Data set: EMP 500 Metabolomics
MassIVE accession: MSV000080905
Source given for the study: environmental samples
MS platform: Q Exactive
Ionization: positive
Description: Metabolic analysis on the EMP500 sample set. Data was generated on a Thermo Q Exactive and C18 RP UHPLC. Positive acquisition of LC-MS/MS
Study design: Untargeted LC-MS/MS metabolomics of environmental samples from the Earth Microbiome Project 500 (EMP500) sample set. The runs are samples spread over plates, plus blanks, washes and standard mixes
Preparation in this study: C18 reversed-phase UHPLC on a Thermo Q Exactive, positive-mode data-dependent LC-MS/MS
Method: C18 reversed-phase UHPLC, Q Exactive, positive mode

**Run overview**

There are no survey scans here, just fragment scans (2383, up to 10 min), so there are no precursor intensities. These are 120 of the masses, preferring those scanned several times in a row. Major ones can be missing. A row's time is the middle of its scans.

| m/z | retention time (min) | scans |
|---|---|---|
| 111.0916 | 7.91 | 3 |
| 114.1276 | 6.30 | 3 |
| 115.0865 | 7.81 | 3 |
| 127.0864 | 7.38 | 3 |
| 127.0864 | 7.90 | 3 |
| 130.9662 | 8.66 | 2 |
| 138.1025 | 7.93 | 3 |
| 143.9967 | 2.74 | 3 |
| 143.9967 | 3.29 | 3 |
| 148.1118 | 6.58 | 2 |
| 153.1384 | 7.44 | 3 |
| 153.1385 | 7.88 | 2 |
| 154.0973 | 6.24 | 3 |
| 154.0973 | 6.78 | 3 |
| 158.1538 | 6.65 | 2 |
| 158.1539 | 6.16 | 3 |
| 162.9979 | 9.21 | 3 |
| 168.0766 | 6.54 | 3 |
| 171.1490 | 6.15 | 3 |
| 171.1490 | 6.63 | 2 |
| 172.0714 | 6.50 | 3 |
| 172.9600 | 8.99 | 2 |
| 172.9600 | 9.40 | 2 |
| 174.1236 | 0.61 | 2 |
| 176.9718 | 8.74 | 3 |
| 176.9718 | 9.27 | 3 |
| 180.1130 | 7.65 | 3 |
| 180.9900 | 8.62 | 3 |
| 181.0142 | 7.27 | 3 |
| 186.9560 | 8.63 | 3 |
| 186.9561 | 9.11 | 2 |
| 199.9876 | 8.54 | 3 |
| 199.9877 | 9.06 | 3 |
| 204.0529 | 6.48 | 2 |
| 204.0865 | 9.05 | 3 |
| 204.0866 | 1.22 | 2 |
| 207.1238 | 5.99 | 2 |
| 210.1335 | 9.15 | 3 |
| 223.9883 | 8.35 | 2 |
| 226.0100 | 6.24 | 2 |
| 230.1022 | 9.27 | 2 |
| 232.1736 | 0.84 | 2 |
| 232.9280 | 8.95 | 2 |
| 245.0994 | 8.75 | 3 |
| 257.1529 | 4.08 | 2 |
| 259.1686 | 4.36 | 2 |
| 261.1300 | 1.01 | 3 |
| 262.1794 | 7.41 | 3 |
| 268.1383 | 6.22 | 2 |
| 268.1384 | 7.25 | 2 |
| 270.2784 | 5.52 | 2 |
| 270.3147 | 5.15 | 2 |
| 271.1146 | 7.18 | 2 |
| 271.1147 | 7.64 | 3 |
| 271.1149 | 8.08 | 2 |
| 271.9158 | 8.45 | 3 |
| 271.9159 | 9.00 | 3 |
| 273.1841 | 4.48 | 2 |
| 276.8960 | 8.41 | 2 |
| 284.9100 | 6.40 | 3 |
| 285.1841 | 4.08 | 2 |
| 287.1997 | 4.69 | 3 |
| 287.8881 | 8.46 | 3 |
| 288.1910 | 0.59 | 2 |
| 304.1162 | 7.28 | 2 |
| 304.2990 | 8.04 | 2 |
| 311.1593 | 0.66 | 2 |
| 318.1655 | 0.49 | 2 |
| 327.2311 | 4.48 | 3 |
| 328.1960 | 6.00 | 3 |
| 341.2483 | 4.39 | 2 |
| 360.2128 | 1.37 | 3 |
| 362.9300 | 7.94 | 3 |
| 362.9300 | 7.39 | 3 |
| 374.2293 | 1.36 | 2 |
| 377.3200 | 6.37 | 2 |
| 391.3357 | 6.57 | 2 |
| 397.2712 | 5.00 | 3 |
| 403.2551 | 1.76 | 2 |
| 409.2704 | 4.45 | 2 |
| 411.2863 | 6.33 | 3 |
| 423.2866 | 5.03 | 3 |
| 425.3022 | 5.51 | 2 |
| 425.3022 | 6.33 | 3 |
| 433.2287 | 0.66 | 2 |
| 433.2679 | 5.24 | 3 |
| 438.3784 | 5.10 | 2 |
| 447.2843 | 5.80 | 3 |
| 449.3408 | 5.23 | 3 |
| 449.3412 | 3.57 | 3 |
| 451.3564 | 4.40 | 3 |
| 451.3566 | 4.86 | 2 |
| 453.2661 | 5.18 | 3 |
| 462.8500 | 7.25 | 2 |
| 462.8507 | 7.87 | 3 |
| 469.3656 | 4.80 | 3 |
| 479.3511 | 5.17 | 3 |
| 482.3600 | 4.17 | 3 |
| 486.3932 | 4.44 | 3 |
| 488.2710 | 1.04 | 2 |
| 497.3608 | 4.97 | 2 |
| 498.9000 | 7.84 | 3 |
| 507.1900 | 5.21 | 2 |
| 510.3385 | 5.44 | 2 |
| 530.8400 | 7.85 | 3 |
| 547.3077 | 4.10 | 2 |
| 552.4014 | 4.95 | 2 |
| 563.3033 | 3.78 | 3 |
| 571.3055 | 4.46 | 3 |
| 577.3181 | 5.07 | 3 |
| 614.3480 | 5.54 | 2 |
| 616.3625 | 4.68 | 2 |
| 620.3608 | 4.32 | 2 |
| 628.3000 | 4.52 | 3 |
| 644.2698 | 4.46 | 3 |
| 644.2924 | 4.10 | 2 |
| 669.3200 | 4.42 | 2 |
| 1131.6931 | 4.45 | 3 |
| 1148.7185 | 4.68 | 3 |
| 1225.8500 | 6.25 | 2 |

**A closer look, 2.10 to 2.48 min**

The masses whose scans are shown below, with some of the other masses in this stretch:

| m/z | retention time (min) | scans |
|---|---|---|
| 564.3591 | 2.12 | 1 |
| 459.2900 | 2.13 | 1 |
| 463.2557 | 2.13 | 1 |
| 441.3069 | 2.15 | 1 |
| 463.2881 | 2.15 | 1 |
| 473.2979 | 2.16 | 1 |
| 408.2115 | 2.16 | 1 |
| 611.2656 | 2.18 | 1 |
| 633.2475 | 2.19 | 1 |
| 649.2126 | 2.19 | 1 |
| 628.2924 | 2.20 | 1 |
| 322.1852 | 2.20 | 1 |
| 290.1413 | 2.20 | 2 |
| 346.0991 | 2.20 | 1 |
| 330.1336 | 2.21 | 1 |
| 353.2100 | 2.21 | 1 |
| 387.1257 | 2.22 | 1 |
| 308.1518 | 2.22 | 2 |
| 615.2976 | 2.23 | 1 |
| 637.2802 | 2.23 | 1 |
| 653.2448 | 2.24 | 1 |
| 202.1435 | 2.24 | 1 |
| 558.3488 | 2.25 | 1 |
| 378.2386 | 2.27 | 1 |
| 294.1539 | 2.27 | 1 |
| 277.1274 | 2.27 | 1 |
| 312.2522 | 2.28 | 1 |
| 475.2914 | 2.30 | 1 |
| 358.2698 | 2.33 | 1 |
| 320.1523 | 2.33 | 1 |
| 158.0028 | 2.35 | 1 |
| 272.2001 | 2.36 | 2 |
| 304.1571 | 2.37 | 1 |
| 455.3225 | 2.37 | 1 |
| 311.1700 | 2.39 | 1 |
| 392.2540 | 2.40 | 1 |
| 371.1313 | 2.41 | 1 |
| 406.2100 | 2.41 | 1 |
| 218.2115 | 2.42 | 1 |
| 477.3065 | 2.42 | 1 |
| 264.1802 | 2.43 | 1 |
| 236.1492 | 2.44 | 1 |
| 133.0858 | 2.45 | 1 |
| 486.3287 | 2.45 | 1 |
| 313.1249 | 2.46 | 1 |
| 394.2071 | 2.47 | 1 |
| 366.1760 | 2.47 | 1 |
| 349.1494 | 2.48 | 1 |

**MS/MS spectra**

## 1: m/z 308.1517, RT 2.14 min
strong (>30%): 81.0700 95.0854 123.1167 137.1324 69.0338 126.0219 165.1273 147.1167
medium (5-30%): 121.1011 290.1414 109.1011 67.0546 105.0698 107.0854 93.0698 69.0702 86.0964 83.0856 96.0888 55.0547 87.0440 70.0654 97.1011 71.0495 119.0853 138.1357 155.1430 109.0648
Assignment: A weak lead: FA 11:1;O amide of taurine, C13H25NO5S, [M+H]+.
Peak formulas, by exact mass:
- 55.0547: C4H7+
- 67.0546: C5H7+
- 69.0338: C4H5O+
- 69.0702: C5H9+
- 70.0654: C4H8N+
- 71.0495: C4H7O+
- 81.0700: C6H9+
- 83.0856: C6H11+
- 86.0964: C5H12N+
- 87.0440: C4H7O2+
- 93.0698: C7H9+
- 95.0854: C7H11+
- 97.1011: C7H13+
- 105.0698: C8H9+
- 107.0854: C8H11+
- 109.0648: C7H9O+
- 109.1011: C8H13+ (loss of C5H13NO5S)
- 119.0853: C9H11+
- 121.1011: C9H13+
- 123.1167: C9H15+ (loss of C4H11NO5S)
- 126.0219: C2H8NO3S+ (loss of C11H18O2)
- 137.1324: C10H17+ (loss of C3H9NO5S)
- 147.1167: C11H15+
- 155.1430: C10H19O+ (loss of C3H7NO4S)
- 165.1273: C11H17O+
- 290.1414: C13H24NO4S+ (loss of H2O)

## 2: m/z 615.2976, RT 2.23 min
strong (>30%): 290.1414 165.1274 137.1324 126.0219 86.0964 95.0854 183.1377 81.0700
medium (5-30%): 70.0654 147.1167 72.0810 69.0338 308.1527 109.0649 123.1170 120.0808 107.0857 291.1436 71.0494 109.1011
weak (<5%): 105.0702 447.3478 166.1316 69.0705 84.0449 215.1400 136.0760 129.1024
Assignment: Comes out with scan 1, and together they fit one molecule, C13H25NO5S, as [M+H]+ there and [2M+H]+ here. Without that clue: Low-mass fragments fit 147.1167 C11H15+, 137.1324 C10H17+, 123.1170 C9H15+, 120.0808 C8H10N+, 109.1011 C8H13+, 109.0649 C7H9O+, 107.0857 C8H11+, 95.0854 C7H11+, 86.0964 C5H12N+, 81.0700 C6H9+, 72.0810 C4H10N+, 71.0494 C4H7O+, 70.0654 C4H8N+, 69.0338 C4H5O+. Formula: undetermined. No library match.

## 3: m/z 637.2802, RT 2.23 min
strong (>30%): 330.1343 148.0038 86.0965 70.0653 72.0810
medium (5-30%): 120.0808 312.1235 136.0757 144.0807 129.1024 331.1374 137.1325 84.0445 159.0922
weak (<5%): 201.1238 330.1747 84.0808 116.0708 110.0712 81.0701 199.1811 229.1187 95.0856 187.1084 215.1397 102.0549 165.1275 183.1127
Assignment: Elutes with scan 1, and the two masses fit one molecule, C13H25NO5S, as [M+H]+ there and [2M+Na]+ here. Without that clue: Low-mass fragments fit 144.0807 C10H10N+, 137.1325 C10H17+, 136.0757 C8H10NO+, 129.1024 C6H13N2O+, 120.0808 C8H10N+, 86.0965 C5H12N+, 84.0445 C4H6NO+, 72.0810 C4H10N+, 70.0653 C4H8N+. Candidate ion formulas, none certain: C27H45N2O15+, score 0.36. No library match.

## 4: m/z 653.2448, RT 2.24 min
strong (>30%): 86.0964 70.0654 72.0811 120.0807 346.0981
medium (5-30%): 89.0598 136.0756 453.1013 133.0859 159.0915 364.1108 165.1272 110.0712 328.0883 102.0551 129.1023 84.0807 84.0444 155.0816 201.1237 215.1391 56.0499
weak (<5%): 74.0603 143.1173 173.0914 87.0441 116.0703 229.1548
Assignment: Low-mass fragments fit 159.0915 C10H11N2+, 155.0816 C7H11N2O2+, 129.1023 C6H13N2O+, 120.0807 C8H10N+, 102.0551 C4H8NO2+, 89.0598 C4H9O2+, 86.0964 C5H12N+, 84.0807 C5H10N+, 84.0444 C4H6NO+, 72.0811 C4H10N+, 70.0654 C4H8N+, 56.0499 C3H6N+. Formula: undetermined. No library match.

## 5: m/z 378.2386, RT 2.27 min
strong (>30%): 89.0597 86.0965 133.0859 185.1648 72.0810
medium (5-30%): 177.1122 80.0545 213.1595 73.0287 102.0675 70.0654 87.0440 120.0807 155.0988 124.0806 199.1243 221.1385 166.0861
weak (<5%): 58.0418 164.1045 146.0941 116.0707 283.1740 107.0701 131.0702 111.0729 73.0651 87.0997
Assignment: [M+H]+ of C20H31N3O4; a weak lead is Val-Leu-Phe, CC(C)CC(NC(=O)C(N)C(C)C)C(=O)NC(Cc1ccccc1)C(=O)O or something close to it. Class: Polypeptides.
Peak formulas, by exact mass:
- 70.0654: C4H8N+
- 72.0810: C4H10N+
- 73.0287: C3H5O2+
- 86.0965: C5H12N+
- 87.0440: C4H7O2+
- 120.0807: C8H10N+
- 166.0861: C9H12NO2+
- 185.1648: C10H21N2O+ (loss of C10H11NO3)
- 213.1595: C11H21N2O2+ (loss of C9H11NO2)

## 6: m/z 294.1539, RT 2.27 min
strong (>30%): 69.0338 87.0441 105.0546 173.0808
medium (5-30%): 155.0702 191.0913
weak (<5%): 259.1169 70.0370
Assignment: Likely 3R-[3R-(3R-Hydroxybutyryloxy)-butyryloxy)buteric acid, CC(O)CC(=O)OC(C)CC(=O)OC(C)CC(=O)O (C12H20O7, [M+NH4]+).
Structure candidates for C12H20O7 [M+NH4]+, most likely first:
- 3R-[3R-(3R-Hydroxybutyryloxy)-butyryloxy)buteric acid, CC(O)CC(=O)OC(C)CC(=O)OC(C)CC(=O)O, p=0.71
- 2-[3-(4-hydroxybutanoyloxy)butanoyloxy]butanoic acid, CCC(OC(=O)CC(C)OC(=O)CCCO)C(=O)O, p=0.04
- none of these, p=0.25
Peak formulas, by exact mass:
- 69.0338: C4H5O+
- 87.0441: C4H7O2+
- 105.0546: C4H9O3+ (loss of C8H15NO4)
- 155.0702: C8H11O3+
- 173.0808: C8H13O4+ (loss of C4H11NO3)
- 191.0913: C8H15O5+ (loss of C4H9NO2)
- 259.1169: C12H19O6+ (loss of H2O + NH3)

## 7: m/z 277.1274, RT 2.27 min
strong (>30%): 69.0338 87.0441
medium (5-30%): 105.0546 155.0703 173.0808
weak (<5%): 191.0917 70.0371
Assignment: Elutes with scan 6, and the two masses fit one molecule, C12H20O7, as [M+NH4]+ there and [M+H]+ here. Likely 3R-[3R-(3R-Hydroxybutyryloxy)-butyryloxy)buteric acid, CC(O)CC(=O)OC(C)CC(=O)OC(C)CC(=O)O (C12H20O7, [M+H]+).
Structure candidates for C12H20O7 [M+H]+, most likely first:
- 3R-[3R-(3R-Hydroxybutyryloxy)-butyryloxy)buteric acid, CC(O)CC(=O)OC(C)CC(=O)OC(C)CC(=O)O, p=0.76
- none of these, p=0.24
Peak formulas, by exact mass:
- 69.0338: C4H5O+
- 87.0441: C4H7O2+ (loss of C8H14O5)
- 105.0546: C4H9O3+ (loss of C8H12O4)
- 155.0703: C8H11O3+ (loss of C4H10O4)
- 173.0808: C8H13O4+ (loss of C4H8O3)

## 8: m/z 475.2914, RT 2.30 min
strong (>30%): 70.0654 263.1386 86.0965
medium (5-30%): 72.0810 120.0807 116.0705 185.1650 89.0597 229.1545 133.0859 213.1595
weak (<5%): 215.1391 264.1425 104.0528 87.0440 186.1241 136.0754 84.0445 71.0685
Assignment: Low-mass fragments fit 133.0859 C6H13O3+, 120.0807 C8H10N+, 116.0705 C5H10NO2+, 89.0597 C4H9O2+, 86.0965 C5H12N+, 72.0810 C4H10N+, 70.0654 C4H8N+. Candidate ion formulas, none certain: C25H39N4O5+, score 0.10. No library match.

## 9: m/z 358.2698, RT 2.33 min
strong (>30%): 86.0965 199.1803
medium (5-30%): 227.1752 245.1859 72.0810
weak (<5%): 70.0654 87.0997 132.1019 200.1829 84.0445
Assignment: Ion C18H36N3O4+, likely [M+H]+ of C18H35N3O4; structure open.
Structure candidates for C18H35N3O4 [M+H]+, most likely first:
- Leu-leu-leu, CC(C)CC(N)C(=O)NC(CC(C)C)C(=O)NC(CC(C)C)C(=O)O, p=0.15
- Ile-Ile-Ile, CCC(C)C(N)C(=O)NC(C(=O)NC(C(=O)O)C(C)CC)C(C)CC, p=0.04
- none of these, p=0.81
Peak formulas, by exact mass:
- 70.0654: C4H8N+
- 72.0810: C4H10N+
- 86.0965: C5H12N+
- 199.1803: C11H23N2O+ (loss of C7H13NO3)
- 227.1752: C12H23N2O2+ (loss of C6H13NO2)
- 245.1859: C12H25N2O3+ (loss of C6H11NO)

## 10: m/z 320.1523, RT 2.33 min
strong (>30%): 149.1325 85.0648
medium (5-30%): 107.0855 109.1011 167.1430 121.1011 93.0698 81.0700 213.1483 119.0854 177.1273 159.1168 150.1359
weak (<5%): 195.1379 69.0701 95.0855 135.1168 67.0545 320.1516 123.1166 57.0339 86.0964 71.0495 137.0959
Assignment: Best ion formula, uncertain: C14H26NO5S+.
Peak formulas, by exact mass:
- 67.0545: C5H7+
- 69.0701: C5H9+
- 81.0700: C6H9+
- 85.0648: C5H9O+
- 93.0698: C7H9+
- 95.0855: C7H11+
- 107.0855: C8H11+
- 109.1011: C8H13+
- 119.0854: C9H11+
- 121.1011: C9H13+ (loss of C5H13NO5S)
- 135.1168: C10H15+ (loss of C4H11NO5S)
- 149.1325: C11H17+ (loss of C3H9NO5S)
- 159.1168: C12H15+
- 167.1430: C11H19O+ (loss of C3H7NO4S)
- 177.1273: C12H17O+
- 195.1379: C12H19O2+ (loss of C2H7NO3S)
- 213.1483: C12H21O3+ (loss of C2H5NO2S)
- 320.1516: C14H26NO5S+ (precursor)

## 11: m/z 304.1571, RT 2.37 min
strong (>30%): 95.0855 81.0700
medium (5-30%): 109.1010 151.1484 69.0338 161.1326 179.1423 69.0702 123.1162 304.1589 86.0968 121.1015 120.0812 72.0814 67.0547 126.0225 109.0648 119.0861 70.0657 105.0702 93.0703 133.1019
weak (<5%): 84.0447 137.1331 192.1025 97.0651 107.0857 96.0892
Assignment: Ion C14H26NO4S+, likely [M+H]+ of C14H25NO4S; structure open.
Peak formulas, by exact mass:
- 67.0547: C5H7+
- 69.0338: C4H5O+
- 69.0702: C5H9+
- 70.0657: C4H8N+
- 72.0814: C4H10N+
- 81.0700: C6H9+
- 84.0447: C4H6NO+
- 86.0968: C5H12N+
- 93.0703: C7H9+
- 95.0855: C7H11+
- 105.0702: C8H9+
- 109.0648: C7H9O+ (loss of C7H17NO3S)
- 109.1010: C8H13+ (loss of C6H13NO4S)
- 119.0861: C9H11+
- 120.0812: C8H10N+
- 121.1015: C9H13+ (loss of C5H13NO4S)
- 123.1162: C9H15+ (loss of C5H11NO4S)
- 126.0225: C2H8NO3S+ (loss of C12H18O)
- 133.1019: C10H13+
- 137.1331: C10H17+ (loss of C4H9NO4S)
- 151.1484: C11H19+ (loss of C3H7NO4S)
- 161.1326: C12H17+
- 179.1423: C12H19O+ (loss of C2H7NO3S)
- 192.1025: C11H14NO2+
- 304.1589: C14H26NO4S+ (precursor)

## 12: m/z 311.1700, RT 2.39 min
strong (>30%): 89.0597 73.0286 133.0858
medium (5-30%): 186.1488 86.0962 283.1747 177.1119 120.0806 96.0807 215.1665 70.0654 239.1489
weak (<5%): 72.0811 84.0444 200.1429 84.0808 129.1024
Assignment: Low-mass fragments fit 120.0806 C8H10N+, 96.0807 C6H10N+, 89.0597 C4H9O2+, 86.0962 C5H12N+, 73.0286 C3H5O2+, 70.0654 C4H8N+. Formula: undetermined. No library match.

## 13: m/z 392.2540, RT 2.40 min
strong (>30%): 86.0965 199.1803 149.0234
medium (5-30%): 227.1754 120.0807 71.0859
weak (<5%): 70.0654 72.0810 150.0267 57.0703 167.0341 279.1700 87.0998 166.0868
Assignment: [M+H]+ of C21H33N3O4; a weak lead is Leu-Leu-Phe, CC(C)CC(N)C(=O)NC(CC(C)C)C(=O)NC(Cc1ccccc1)C(=O)O or something close to it. Class: Polypeptides.
Structure candidates for C21H33N3O4 [M+H]+, most likely first:
- Leu-Leu-Phe, CC(C)CC(N)C(=O)NC(CC(C)C)C(=O)NC(Cc1ccccc1)C(=O)O, p=0.23
- Leu-Ile-Phe, CCC(C)C(NC(=O)C(N)CC(C)C)C(=O)NC(Cc1ccccc1)C(=O)O, p=0.10
- Ile-Leu-Phe, CCC(C)C(N)C(=O)NC(CC(C)C)C(=O)NC(Cc1ccccc1)C(=O)O, p=0.06
- Ile-Ile-Phe, CCC(C)C(N)C(=O)NC(C(=O)NC(Cc1ccccc1)C(=O)O)C(C)CC, p=0.06
- none of these, p=0.55
Peak formulas, by exact mass:
- 57.0703: C4H9+
- 70.0654: C4H8N+
- 71.0859: C5H11+
- 72.0810: C4H10N+
- 86.0965: C5H12N+
- 120.0807: C8H10N+
- 149.0234: C8H5O3+
- 199.1803: C11H23N2O+ (loss of C10H11NO3)
- 227.1754: C12H23N2O2+ (loss of C9H11NO2)

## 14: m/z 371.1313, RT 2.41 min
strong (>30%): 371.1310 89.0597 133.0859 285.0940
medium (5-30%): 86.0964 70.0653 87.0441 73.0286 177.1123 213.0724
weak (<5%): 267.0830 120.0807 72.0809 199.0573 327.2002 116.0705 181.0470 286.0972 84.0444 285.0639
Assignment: Low-mass fragments fit 120.0807 C8H10N+, 89.0597 C4H9O2+, 87.0441 C4H7O2+, 86.0964 C5H12N+, 73.0286 C3H5O2+, 72.0809 C4H10N+, 70.0653 C4H8N+. Formula: undetermined. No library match.

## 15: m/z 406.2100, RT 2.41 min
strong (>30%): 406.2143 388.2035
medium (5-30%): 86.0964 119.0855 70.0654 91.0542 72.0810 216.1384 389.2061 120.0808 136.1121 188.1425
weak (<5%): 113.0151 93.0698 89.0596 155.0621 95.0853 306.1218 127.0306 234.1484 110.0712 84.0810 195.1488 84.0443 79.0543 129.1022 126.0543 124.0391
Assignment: Low-mass fragments fit 136.1121 C9H14N+, 120.0808 C8H10N+, 119.0855 C9H11+, 91.0542 C7H7+, 86.0964 C5H12N+, 72.0810 C4H10N+, 70.0654 C4H8N+. Formula: undetermined. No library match.

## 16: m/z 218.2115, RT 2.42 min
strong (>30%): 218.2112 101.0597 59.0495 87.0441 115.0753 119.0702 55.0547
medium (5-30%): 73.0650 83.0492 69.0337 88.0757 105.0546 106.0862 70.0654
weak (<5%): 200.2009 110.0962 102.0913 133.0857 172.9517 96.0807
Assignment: Ion C12H28NO2+, likely [M+NH4]+ of C12H24O2; structure open. Class: Fatty Acyls.
Structure candidates, most likely first:
- Dodecanoic acid, CCCCCCCCCCCC(=O)O as [M+NH4]+, p=0.36
- 2-[2-hydroxyethyl(octyl)amino]ethanol, CCCCCCCCN(CCO)CCO as [M+H]+, p=0.03
- Methyl undecanoate, CCCCCCCCCCC(=O)OC as [M+NH4]+, p=0.03
- none of these, p=0.58
Peak formulas, by exact mass:
- 55.0547: C4H7+
- 59.0495: C3H7O+ (loss of C9H21NO)
- 69.0337: C4H5O+
- 73.0650: C4H9O+ (loss of C8H19NO)
- 83.0492: C5H7O+
- 87.0441: C4H7O2+
- 101.0597: C5H9O2+
- 115.0753: C6H11O2+
- 200.2009: C12H26NO+ (loss of H2O)
- 218.2112: C12H28NO2+ (precursor)

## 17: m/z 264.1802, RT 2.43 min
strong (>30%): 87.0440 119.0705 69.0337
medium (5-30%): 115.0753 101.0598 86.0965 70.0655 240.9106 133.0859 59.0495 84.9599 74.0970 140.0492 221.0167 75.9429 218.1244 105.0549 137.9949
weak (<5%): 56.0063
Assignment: Ion C12H26NO5+, likely [M+NH4]+ of C12H22O5; structure open.
Peak formulas, by exact mass:
- 59.0495: C3H7O+
- 69.0337: C4H5O+
- 87.0440: C4H7O2+ (loss of C8H19NO3)
- 101.0598: C5H9O2+ (loss of C7H17NO3)
- 105.0549: C4H9O3+ (loss of C8H17NO2)
- 115.0753: C6H11O2+ (loss of C6H15NO3)
- 119.0705: C5H11O3+ (loss of C7H15NO2)
- 133.0859: C6H13O3+ (loss of C6H13NO2)

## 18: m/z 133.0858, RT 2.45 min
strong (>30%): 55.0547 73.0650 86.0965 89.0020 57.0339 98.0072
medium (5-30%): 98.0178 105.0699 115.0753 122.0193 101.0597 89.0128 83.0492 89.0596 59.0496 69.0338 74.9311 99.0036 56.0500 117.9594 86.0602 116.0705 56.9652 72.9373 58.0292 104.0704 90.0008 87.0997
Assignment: Neutral losses: H2O to 115.0753, CH4O to 101.0597, C2H4O2 to 73.0650. Low-mass fragments fit 104.0704 C4H10NO2+, 101.0597 C5H9O2+, 89.0596 C4H9O2+, 86.0602 C4H8NO+, 73.0650 C4H9O+, 59.0496 C3H7O+, 58.0292 C2H4NO+, 57.0339 C3H5O+, 56.0500 C3H6N+, 55.0547 C4H7+. Formula: undetermined. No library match.

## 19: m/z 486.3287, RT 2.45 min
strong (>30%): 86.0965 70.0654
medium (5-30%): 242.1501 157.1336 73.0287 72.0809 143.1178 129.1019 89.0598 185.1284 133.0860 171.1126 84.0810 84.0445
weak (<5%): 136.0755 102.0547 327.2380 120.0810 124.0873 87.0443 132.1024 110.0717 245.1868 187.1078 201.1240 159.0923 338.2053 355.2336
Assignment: Ion C23H44N5O6+, likely [M+H]+ of C23H43N5O6; structure open.
Peak formulas, by exact mass:
- 70.0654: C4H8N+
- 72.0809: C4H10N+
- 73.0287: C3H5O2+
- 84.0445: C4H6NO+
- 84.0810: C5H10N+
- 86.0965: C5H12N+
- 102.0547: C4H8NO2+
- 129.1019: C6H13N2O+
- 136.0755: C8H10NO+
- 143.1178: C7H15N2O+
- 157.1336: C8H17N2O+
- 171.1126: C8H15N2O2+
- 185.1284: C9H17N2O2+
- 242.1501: C11H20N3O3+
- 327.2380: C16H31N4O3+ (loss of C7H13NO3)

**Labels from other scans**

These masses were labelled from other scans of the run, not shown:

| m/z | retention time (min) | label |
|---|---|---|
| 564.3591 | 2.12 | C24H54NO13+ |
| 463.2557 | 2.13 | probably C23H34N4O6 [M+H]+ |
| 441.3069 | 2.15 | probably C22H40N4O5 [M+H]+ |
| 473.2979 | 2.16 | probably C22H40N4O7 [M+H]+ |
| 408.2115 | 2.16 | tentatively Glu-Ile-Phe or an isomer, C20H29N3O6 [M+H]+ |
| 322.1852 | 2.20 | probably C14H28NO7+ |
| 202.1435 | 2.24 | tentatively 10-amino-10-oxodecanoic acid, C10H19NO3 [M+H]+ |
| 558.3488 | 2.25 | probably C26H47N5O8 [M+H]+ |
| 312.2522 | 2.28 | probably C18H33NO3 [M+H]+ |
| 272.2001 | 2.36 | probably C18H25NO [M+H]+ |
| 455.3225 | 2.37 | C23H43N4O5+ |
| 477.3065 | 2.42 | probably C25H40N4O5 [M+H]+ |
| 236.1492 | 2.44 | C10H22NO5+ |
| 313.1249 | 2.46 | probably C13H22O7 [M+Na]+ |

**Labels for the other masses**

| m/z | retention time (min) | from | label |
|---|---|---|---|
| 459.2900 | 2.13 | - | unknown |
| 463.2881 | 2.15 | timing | probably [M+Na]+ of the molecule that gives 441.3069 (C22H40N4O5) |
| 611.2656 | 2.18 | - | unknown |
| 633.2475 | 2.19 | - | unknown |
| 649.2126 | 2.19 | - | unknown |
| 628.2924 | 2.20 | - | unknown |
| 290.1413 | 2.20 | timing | probably [M+H-H2O]+ of the molecule that gives 308.1518 (tentatively FA 11:1;O amide of taurine) |
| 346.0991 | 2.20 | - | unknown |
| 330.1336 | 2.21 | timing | probably [M+Na]+ of the molecule that gives 308.1518 (tentatively FA 11:1;O amide of taurine) |
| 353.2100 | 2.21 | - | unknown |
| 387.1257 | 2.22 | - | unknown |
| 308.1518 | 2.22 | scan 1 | tentatively FA 11:1;O amide of taurine, C13H25NO5S [M+H]+ |
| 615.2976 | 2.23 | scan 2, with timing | probably [2M+H]+ of the molecule that gives 308.1518 (tentatively FA 11:1;O amide of taurine) |
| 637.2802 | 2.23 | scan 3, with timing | probably [2M+Na]+ of the molecule that gives 308.1518 (tentatively FA 11:1;O amide of taurine) |
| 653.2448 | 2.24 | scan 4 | unknown |
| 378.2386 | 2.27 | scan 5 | tentatively Val-Leu-Phe or an isomer, C20H31N3O4 [M+H]+ |
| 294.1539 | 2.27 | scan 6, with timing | probably [M+NH4]+ of the molecule that gives 277.1274 (C12H20O7) |
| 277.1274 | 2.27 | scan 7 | likely 3R-[3R-(3R-Hydroxybutyryloxy)-butyryloxy)buteric acid, C12H20O7 [M+H]+ |
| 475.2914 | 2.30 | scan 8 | unknown |
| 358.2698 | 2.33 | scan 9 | probably C18H35N3O4 [M+H]+ |
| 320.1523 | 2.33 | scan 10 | tentatively C14H26NO5S+ |
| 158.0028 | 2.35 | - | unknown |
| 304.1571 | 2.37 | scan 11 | probably C14H25NO4S [M+H]+ |
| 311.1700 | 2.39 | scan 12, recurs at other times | unknown (perhaps background, or a peak's tail) |
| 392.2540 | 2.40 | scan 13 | tentatively Leu-Leu-Phe or an isomer, C21H33N3O4 [M+H]+ |
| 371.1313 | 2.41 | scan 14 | unknown |
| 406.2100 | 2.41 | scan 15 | unknown |
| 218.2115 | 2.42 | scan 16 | probably C12H24O2 [M+NH4]+ |
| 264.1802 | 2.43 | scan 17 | probably C12H22O5 [M+NH4]+ |
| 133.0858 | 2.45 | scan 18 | unknown |
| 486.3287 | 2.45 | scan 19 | probably C23H43N5O6 [M+H]+ |
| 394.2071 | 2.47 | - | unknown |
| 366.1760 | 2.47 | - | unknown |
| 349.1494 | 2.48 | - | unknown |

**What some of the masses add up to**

- At 2.15 min, 2 masses probably come from one molecule, C22H40N4O5: 441.3069 [M+H]+ and 463.2881 [M+Na]+.
- At 2.22 min, 5 masses probably come from one molecule, tentatively FA 11:1;O amide of taurine (C13H25NO5S): 308.1518 [M+H]+, 330.1336 [M+Na]+, 290.1413 [M+H-H2O]+, 615.2976 [2M+H]+ and 637.2802 [2M+Na]+.
- At 2.27 min, 2 masses probably come from one molecule, likely 3R-[3R-(3R-Hydroxybutyryloxy)-butyryloxy)buteric acid (C12H20O7): 277.1274 [M+H]+ and 294.1539 [M+NH4]+.